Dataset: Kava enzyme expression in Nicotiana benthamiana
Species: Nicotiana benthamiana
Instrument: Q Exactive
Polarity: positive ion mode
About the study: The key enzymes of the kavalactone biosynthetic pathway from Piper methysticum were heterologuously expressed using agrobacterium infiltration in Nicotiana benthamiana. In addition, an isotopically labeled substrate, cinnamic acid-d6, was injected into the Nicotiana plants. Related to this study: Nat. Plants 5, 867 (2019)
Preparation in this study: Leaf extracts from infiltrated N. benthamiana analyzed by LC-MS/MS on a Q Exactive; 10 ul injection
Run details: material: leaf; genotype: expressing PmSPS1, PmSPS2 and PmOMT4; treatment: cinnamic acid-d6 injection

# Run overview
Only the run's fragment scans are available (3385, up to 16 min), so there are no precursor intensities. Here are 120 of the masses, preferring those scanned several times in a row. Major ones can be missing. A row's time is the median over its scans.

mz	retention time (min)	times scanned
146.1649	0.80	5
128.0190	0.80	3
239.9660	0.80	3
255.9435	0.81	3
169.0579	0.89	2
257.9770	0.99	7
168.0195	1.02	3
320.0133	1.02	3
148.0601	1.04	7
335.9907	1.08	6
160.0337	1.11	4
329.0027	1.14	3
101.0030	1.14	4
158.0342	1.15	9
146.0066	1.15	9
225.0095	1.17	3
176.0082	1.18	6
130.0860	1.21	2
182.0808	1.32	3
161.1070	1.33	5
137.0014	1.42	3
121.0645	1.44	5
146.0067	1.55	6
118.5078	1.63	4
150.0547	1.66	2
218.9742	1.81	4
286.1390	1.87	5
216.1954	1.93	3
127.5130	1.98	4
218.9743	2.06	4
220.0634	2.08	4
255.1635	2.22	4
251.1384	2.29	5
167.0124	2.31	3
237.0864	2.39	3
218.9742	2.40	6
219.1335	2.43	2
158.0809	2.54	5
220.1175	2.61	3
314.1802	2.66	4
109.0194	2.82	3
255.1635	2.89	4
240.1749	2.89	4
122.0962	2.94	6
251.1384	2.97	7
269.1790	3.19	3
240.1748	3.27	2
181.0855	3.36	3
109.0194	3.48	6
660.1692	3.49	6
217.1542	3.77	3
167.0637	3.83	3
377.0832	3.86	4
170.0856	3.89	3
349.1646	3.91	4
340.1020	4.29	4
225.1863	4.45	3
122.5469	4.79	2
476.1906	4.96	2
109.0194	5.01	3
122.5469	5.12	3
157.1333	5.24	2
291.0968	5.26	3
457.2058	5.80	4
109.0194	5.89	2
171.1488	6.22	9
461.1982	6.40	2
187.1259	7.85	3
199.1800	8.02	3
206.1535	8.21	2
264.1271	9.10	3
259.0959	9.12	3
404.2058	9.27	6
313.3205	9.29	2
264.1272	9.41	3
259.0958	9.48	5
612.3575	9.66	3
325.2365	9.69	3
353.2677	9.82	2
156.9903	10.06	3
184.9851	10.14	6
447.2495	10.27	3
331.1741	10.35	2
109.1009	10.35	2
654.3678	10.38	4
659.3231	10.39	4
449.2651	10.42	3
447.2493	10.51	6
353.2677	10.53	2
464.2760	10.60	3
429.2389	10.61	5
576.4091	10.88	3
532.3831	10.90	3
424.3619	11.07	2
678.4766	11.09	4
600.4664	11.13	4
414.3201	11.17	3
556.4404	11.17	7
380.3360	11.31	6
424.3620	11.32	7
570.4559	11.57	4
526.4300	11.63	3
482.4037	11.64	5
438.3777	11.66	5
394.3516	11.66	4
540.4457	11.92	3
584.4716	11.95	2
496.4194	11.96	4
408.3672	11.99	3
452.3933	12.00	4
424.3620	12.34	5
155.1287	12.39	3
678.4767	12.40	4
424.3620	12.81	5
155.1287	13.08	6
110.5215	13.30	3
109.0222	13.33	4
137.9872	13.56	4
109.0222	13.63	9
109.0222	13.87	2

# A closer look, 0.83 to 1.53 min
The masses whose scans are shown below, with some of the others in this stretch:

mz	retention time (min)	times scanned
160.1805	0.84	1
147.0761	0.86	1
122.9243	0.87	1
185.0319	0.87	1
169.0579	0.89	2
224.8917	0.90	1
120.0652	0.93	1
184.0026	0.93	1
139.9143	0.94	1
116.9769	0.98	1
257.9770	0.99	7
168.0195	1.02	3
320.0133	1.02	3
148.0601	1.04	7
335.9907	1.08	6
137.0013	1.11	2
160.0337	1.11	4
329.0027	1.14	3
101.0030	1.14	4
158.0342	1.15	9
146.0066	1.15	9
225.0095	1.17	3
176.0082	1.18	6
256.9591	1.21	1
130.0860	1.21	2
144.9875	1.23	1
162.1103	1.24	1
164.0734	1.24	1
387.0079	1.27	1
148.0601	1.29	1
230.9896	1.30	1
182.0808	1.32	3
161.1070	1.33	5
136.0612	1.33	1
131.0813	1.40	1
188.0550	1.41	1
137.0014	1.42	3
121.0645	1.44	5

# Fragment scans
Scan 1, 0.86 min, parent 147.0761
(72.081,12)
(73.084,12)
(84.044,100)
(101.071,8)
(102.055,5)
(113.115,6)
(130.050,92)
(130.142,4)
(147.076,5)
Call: Putatively Glutamine (C5H10N2O3, [M+H]+): NC(=O)CCC(N)C(=O)O. Compound class: Organic acids and derivatives / Carboxylic acids and derivatives.
Peak assignments: 147.076 precursor; 130.050 C5H8NO3+; 102.055 C4H8NO2+; 101.071 C4H9N2O+; 84.044 C4H6NO+

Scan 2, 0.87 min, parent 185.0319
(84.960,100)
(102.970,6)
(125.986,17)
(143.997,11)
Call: Elutes with scan 1, and together they fit one molecule, C5H10N2O3, as [M+H]+ there and [M+K]+ here. So this ion is probably C5H10KN2O3+.

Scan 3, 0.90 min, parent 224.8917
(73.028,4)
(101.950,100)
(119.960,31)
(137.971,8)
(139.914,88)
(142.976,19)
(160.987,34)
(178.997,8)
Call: Likely inorganic or metal-containing ion. (p = 0.80)

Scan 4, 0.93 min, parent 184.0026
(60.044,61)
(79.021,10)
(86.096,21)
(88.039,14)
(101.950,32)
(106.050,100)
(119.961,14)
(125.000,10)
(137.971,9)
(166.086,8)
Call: Likely inorganic or metal-containing ion. A better scan would help confirm this. (p = 0.78)

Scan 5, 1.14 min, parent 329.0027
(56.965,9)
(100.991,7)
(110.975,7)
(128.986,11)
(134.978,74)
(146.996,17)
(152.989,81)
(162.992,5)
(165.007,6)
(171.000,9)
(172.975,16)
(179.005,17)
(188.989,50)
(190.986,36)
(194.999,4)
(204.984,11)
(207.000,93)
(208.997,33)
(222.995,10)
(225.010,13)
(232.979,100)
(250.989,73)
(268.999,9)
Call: Probably not a sample metabolite as such: calcium adduct ion, CaC14H11NO4S+. (p = 0.58)

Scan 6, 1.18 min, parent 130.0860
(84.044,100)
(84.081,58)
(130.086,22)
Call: Tentatively Pipecolic acid, O=C(O)C1CCCCN1 (C6H11NO2, [M+H]+). (p = 0.69). Likely class: Carboxylic acids and derivatives.
Possible structures for C6H11NO2 [M+H]+ (probability): Pipecolic acid, O=C(O)C1CCCCN1 (69%); not listed (31%)
Peak assignments: 130.086 precursor; 84.081 C5H10N+; 84.044 C4H6NO+

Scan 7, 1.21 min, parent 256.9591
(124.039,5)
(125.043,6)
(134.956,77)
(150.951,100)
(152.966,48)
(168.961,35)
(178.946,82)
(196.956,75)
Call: Likely inorganic or metal-containing ion. (p = 0.80)

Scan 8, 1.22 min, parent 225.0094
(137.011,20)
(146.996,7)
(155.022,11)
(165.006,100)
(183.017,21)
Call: Best ion formula, uncertain: C7H10KN2O2S+. (p = 0.85).
Peak assignments: 165.006 C5H6KN2O2+; 155.022 C4H8KN2O2+; 146.996 C5H4KN2O+; 137.011 C4H6KN2O+

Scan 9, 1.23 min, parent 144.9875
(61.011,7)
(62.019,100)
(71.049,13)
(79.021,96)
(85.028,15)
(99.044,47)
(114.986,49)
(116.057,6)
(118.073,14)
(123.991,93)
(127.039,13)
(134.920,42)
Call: Unknown.

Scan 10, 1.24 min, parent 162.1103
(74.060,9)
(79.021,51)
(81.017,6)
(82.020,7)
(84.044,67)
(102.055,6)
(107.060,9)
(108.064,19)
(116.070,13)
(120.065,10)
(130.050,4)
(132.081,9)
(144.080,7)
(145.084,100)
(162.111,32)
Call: Ion formula C10H13N2+; adduct and structure open. The selected precursor is its M+1 isotope peak.

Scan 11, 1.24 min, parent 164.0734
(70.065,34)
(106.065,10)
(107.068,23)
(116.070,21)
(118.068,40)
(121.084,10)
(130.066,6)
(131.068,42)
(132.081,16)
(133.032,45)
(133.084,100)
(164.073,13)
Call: Ion formula C6H14NO2S+; adduct and structure open.

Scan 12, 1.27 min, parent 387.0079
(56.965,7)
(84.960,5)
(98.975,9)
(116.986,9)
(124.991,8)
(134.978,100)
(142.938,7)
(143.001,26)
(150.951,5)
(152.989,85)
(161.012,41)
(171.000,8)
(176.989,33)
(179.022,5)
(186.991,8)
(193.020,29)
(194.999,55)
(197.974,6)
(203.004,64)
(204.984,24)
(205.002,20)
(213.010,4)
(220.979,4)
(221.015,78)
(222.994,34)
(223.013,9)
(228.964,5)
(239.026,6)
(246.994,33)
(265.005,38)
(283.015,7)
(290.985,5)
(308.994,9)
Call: Probably not a sample metabolite as such: calcium adduct ion, CaC16H13NO6S+. (p = 0.56)

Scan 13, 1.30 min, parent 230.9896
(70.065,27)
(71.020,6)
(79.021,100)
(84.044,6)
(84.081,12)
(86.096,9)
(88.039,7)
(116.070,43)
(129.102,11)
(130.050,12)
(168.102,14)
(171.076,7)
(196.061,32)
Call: No confident match or formula.

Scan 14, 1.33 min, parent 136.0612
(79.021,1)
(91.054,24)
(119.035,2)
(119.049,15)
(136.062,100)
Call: Ion formula C5H6N5+; adduct and structure open.

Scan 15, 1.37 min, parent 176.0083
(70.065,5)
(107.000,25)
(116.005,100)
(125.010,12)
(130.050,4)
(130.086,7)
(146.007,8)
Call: Unassigned.

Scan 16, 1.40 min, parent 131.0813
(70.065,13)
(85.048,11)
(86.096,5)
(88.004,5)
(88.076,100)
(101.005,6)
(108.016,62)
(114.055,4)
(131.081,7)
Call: [M+H]+ of C5H10N2O2, probably morpholine-4-carboxamide, NC(=O)N1CCOCC1. (p = 0.71). Likely class: Oxazinanes.
Possible structures for C5H10N2O2 [M+H]+ (probability): morpholine-4-carboxamide, NC(=O)N1CCOCC1 (71%); 4-(hydroxymethyl)-5-methylimidazolidin-2-one, CC1NC(=O)NC1CO (4%); not listed (25%)
Peak assignments: 131.081 precursor; 114.055 C5H8NO2+; 88.076 C4H10NO+; 70.065 C4H8N+

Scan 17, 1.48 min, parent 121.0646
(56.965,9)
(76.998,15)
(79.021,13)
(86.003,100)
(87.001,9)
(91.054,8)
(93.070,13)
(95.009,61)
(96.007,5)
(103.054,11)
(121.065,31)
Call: Ion formula C8H9O+; adduct and structure open. A better scan would help confirm this. Much of the strong signal is not assigned to this ion.

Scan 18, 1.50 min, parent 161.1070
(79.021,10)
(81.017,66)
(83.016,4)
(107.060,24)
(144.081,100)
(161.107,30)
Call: [M+H]+ of C10H12N2, probably Anatabine, C1=CCC(c2cccnc2)NC1. (p = 0.80). Likely class: Organonitrogen compounds.
Possible structures for C10H12N2 [M+H]+ (probability): Anatabine, C1=CCC(c2cccnc2)NC1 (80%); not listed (20%)
Peak assignments: 161.107 precursor; 144.081 C10H10N+; 107.060 C6H7N2+

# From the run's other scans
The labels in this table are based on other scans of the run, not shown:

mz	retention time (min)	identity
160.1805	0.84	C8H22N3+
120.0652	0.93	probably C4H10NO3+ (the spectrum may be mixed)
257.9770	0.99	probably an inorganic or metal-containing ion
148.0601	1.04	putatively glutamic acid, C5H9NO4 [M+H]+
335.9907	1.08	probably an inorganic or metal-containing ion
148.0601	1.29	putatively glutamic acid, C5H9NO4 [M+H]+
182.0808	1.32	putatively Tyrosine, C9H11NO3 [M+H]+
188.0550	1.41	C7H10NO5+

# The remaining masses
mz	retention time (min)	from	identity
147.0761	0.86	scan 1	putatively Glutamine, C5H10N2O3 [M+H]+
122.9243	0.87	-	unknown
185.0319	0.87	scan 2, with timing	probably [M+K]+ of the molecule that gives 147.0761 (putatively Glutamine)
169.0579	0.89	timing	probably [M+Na]+ of the molecule that gives 147.0761 (putatively Glutamine)
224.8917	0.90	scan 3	probably an inorganic or metal-containing ion
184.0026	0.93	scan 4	probably an inorganic or metal-containing ion
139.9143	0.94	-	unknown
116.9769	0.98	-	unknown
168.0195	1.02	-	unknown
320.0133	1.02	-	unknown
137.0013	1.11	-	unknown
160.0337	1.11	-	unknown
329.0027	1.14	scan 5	probably a calcium adduct ion
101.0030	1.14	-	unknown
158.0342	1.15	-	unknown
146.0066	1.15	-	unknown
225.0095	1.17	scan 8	tentatively C7H10KN2O2S+
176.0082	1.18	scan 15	unknown
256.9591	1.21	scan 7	probably an inorganic or metal-containing ion
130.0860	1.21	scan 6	tentatively Pipecolic acid, C6H11NO2 [M+H]+
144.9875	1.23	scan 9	unknown
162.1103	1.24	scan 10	perhaps an isotope peak of C10H13N2+
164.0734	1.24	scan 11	probably C6H14NO2S+
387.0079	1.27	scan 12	probably a calcium adduct ion
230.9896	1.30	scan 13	unknown
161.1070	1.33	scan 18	likely Anatabine, C10H12N2 [M+H]+
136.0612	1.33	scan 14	probably C5H6N5+
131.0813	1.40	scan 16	likely morpholine-4-carboxamide, C5H10N2O2 [M+H]+
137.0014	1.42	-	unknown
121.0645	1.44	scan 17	probably C8H9O+ (the spectrum may be mixed)

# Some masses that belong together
- At 0.86 min, 3 masses probably come from one molecule, putatively Glutamine (C5H10N2O3): 147.0761 [M+H]+, 169.0579 [M+Na]+ and 185.0319 [M+K]+.